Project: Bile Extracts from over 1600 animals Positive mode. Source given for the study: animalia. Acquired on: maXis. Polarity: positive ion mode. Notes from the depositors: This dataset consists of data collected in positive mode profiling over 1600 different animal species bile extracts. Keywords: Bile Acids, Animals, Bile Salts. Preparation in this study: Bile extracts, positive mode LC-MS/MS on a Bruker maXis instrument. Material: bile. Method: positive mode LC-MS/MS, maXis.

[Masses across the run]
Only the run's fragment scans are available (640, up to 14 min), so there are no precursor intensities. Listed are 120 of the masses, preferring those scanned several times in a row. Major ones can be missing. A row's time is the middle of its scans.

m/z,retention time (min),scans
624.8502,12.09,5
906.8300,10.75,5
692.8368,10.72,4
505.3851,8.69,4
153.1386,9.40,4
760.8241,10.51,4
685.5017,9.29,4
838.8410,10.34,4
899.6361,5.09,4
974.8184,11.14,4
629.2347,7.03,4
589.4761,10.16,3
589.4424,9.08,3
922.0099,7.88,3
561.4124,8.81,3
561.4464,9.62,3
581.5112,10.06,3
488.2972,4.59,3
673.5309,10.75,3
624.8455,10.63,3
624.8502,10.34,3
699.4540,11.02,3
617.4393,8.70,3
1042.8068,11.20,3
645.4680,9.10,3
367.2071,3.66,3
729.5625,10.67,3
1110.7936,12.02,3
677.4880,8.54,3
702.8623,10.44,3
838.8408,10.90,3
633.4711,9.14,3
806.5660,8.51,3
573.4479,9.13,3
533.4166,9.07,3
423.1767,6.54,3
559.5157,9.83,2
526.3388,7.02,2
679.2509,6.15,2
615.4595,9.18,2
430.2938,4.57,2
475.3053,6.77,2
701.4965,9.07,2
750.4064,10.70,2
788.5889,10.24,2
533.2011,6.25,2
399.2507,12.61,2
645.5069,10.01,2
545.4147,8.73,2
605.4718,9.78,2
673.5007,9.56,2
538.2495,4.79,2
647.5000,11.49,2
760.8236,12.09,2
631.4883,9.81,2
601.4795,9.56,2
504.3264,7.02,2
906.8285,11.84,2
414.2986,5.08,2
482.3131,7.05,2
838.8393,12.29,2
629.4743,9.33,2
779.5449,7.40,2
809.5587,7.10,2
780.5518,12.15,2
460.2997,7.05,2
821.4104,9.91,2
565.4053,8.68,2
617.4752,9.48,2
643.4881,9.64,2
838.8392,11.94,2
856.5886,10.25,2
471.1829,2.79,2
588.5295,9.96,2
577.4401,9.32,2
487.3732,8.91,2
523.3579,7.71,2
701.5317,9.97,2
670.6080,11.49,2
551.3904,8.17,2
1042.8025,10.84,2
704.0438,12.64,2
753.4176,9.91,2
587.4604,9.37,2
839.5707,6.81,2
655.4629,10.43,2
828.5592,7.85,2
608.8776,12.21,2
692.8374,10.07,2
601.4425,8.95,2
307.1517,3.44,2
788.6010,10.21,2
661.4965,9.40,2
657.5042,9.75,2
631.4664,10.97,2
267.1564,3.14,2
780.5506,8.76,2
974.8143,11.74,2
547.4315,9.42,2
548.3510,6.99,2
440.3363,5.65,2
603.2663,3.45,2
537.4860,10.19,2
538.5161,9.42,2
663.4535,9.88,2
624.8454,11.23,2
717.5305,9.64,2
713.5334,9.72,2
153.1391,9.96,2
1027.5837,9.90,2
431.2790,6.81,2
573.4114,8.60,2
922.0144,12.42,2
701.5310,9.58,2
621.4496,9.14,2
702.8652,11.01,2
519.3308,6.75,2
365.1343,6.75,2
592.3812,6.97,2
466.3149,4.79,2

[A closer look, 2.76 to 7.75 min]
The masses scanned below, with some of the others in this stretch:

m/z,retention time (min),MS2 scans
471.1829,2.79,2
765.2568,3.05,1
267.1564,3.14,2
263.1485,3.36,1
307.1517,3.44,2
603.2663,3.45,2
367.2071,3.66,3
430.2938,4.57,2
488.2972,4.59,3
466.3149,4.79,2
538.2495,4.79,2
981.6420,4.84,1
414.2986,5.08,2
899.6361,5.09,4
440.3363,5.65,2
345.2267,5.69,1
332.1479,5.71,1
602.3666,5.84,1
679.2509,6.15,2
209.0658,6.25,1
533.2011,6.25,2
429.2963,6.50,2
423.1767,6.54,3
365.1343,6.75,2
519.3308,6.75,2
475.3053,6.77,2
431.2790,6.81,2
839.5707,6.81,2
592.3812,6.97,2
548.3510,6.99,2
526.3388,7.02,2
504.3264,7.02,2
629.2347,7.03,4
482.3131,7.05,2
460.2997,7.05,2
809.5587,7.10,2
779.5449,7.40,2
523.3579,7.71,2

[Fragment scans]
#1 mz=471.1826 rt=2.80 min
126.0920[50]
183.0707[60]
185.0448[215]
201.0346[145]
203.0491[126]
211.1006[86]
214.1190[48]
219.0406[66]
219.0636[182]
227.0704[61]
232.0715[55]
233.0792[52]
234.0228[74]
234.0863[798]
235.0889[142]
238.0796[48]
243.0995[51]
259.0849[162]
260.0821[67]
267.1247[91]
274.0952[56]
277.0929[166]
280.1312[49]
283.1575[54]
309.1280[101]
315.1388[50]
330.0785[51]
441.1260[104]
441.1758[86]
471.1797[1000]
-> Neutral losses: CH2O to 441.1758. Small ions: 126.0920 C7H12NO+. No confident formula. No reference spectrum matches.

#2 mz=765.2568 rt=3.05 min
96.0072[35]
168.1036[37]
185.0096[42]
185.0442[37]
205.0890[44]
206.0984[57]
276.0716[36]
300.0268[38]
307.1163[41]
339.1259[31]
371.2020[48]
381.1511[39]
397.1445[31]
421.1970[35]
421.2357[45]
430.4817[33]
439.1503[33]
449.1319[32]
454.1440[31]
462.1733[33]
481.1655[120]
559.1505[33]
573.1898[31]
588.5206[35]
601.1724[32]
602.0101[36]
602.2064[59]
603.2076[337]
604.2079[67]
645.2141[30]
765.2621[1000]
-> [M+Na]+ of C34H46O18; a weak lead is Eleutheroside E, COc1cc(C2OCC3C(c4cc(OC)c(OC5OC(CO)C(O)C(O)C5O)c(OC)c4)OCC23)cc(OC)c1OC1OC(CO)C(O)C(O)C1O or something close to it.
Peak formulas, by exact mass:
185.0096 C7H5O6+
185.0442 C8H9O5+
300.0268 C15H8O7+•
421.1970 C24H30NaO5+
449.1319 C18H25O13+
481.1655 C21H30NaO11+
573.1898 C27H34NaO12+
604.2079 C28H37NaO13+•
765.2621 C34H46NaO18+ (precursor)

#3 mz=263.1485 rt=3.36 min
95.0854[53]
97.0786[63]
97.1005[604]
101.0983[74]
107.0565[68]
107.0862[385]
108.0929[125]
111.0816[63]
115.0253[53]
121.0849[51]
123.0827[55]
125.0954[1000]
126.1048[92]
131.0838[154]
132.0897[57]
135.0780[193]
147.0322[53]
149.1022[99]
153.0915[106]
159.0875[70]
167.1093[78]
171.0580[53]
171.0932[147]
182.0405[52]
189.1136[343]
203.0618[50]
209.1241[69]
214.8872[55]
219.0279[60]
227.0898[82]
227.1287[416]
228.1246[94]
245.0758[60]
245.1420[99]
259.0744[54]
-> C12H23O6+; most likely C12H22O6 as [M+H]+. No structure assigned.
Peak formulas, by exact mass:
95.0854 C7H11+
97.1005 C7H13+
107.0862 C8H11+
111.0816 C7H11O+
121.0849 C5H13O3+
125.0954 C8H13O+
153.0915 C9H13O2+
189.1136 C9H17O4+ (C3H6O2 lost)
227.1287 C12H19O4+ (2 H2O lost)

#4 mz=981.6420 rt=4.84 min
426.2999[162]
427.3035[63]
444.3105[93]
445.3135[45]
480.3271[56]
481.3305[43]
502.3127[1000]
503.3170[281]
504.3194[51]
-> Tentative composition C54H90N2NaO12+. Likely class: Steroids and steroid derivatives.

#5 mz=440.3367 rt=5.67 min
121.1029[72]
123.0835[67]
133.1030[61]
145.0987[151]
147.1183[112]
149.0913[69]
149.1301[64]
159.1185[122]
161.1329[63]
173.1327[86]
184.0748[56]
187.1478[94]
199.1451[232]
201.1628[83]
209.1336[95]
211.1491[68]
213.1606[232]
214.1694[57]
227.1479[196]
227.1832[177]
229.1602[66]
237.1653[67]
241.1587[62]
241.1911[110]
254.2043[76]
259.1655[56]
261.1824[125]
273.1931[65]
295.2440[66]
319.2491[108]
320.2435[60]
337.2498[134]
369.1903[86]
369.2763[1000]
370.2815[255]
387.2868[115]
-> Small ions: 173.1327 C13H17+, 161.1329 C12H17+, 149.0913 C5H13N2O3+. No confident formula. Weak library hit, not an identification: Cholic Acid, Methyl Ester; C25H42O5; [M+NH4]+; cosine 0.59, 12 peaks.

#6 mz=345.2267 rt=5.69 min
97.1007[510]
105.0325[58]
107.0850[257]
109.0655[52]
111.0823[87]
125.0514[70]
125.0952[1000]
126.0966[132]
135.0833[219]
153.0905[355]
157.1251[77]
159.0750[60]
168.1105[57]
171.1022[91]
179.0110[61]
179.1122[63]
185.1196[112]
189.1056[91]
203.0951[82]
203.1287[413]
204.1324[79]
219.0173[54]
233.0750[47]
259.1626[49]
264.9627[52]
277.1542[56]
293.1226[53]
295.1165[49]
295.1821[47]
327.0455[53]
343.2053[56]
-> C18H33O6+; most likely C18H32O6 as [M+H]+. No structure assigned.
Peak formulas, by exact mass:
97.1007 C7H13+
105.0325 C7H5O+
107.0850 C8H11+
109.0655 C7H9O+
125.0952 C8H13O+
153.0905 C9H13O2+
171.1022 C9H15O3+
203.1287 C10H19O4+

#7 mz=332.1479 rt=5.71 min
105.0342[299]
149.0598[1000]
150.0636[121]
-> Diethylene glycol dibenzoate, O=C(OCCOCCOC(=O)c1ccccc1)c1ccccc1; C18H18O5, [M+NH4]+. No standard was run.
Chance of each structure for C18H18O5 [M+NH4]+:
Diethylene glycol dibenzoate, O=C(OCCOCCOC(=O)c1ccccc1)c1ccccc1: 0.97
other: 0.03
Peak formulas, by exact mass:
105.0342 C7H5O+ benzoyl
149.0598 C9H9O2+ (piece *CCOC(=O)c1ccccc1)

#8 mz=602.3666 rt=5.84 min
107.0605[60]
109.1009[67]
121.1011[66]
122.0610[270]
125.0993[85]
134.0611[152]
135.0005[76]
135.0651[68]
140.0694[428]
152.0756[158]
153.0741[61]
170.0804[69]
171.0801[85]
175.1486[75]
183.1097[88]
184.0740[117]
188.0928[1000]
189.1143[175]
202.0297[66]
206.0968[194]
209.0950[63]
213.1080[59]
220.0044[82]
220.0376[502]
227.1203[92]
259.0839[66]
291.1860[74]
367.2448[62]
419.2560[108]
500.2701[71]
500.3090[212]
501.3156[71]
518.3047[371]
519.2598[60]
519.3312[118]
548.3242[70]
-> Small ions: 122.0610 C7H8NO+, 121.1011 C9H13+, 109.1009 C8H13+. No confident formula. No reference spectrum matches.

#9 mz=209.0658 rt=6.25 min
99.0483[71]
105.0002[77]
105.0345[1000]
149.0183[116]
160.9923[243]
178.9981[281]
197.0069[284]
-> Possibly a dimer of the ion at 105.0345. Tentative formulas, best first: C8H9N4O3+, score 0.10. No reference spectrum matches.

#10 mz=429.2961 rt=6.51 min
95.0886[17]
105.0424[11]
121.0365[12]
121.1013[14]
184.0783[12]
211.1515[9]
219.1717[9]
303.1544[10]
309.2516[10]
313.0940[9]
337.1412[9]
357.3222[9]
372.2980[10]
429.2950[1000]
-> The ion is C25H42NaO4+. Another ion of the same compound would help confirm this.

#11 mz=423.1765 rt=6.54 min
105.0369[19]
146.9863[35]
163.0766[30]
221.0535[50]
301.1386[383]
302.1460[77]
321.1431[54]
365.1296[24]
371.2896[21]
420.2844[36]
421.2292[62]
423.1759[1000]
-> Tentative composition C23H28NaO6+. This scan alone may not settle the call.

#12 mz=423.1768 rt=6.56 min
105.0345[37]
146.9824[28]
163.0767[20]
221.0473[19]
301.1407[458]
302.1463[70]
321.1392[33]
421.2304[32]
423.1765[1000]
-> Tentative composition C23H28NaO6+. This scan alone may not settle the call.
Peak formulas, by exact mass:
105.0345 C7H5O+
301.1407 C16H22NaO4+
423.1765 C23H28NaO6+ (precursor)

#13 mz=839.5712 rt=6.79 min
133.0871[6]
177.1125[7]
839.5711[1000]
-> Tentative composition C41H84NaO15+.
Chance of each structure for C41H84O15 [M+Na]+:
CCCCCCCCCCCCCOCCOCCOCCOCCOCCOCCOCCOCCOCCOCCOCCOCCOCCOCCO: 0.47
CC(C)CCCCCCCCCCOCCOCCOCCOCCOCCOCCOCCOCCOCCOCCOCCOCCOCCOCCO: 0.05
other: 0.48
Peak formulas, by exact mass:
133.0871 C6H13O3+
177.1125 C8H17O4+
839.5711 C41H84NaO15+ (precursor)

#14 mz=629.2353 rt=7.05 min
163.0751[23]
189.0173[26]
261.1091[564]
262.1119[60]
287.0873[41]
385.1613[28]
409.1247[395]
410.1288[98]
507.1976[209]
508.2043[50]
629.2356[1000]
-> Tentative composition C34H38NaO10+.
Peak formulas, by exact mass:
163.0751 C10H11O2+
261.1091 C13H18NaO4+
385.1613 C20H26NaO6+
409.1247 C21H22NaO7+
629.2356 C34H38NaO10+ (precursor)

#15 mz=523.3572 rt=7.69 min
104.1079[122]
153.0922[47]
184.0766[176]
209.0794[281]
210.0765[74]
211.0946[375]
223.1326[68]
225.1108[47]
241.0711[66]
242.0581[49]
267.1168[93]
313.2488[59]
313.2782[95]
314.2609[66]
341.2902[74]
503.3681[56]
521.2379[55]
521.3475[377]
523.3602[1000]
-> Small ions: 153.0922 C9H13O2+, 104.1079 C5H14NO+. No confident formula. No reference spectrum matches.

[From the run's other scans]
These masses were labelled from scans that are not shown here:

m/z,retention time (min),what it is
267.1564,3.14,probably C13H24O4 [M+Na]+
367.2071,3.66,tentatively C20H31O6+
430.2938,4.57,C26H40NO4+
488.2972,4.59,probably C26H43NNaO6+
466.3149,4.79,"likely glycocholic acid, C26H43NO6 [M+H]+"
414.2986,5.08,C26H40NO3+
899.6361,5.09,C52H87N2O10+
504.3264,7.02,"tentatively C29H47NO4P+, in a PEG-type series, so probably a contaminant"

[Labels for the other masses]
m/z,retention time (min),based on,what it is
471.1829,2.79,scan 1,unknown
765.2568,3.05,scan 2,"tentatively Eleutheroside E or an isomer, C34H46O18 [M+Na]+"
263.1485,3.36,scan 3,probably C12H22O6 [M+H]+
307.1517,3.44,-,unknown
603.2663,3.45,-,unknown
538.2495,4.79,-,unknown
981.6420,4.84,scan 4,tentatively C54H90N2NaO12+
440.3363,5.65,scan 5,unknown
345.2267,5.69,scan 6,probably C18H32O6 [M+H]+
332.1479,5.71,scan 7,"Diethylene glycol dibenzoate, C18H18O5 [M+NH4]+, usually a lab contaminant"
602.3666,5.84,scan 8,unknown
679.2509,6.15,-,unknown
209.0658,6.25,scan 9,unknown
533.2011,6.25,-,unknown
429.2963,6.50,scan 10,probably C25H42NaO4+
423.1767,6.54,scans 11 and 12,tentatively C23H28NaO6+
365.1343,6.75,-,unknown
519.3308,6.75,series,"probably a PEG-type polymer or detergent, in a series 44.026 Da apart in neutral mass"
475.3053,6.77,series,"probably a PEG-type polymer or detergent, in a series 44.026 Da apart in neutral mass"
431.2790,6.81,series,"probably a PEG-type polymer or detergent, in a series 44.026 Da apart in neutral mass"
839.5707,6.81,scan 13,tentatively C41H84NaO15+
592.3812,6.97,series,"probably a PEG-type polymer or detergent, in a series 44.026 Da apart in neutral mass"
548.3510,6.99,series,"probably a PEG-type polymer or detergent, in a series 44.026 Da apart in neutral mass"
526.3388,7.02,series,"probably a PEG-type polymer or detergent, in a series 44.026 Da apart in neutral mass"
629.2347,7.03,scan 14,tentatively C34H38NaO10+
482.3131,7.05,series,"probably a PEG-type polymer or detergent, in a series 44.026 Da apart in neutral mass"
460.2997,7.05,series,"probably a PEG-type polymer or detergent, in a series 44.026 Da apart in neutral mass"
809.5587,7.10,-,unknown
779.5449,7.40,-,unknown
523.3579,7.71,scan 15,unknown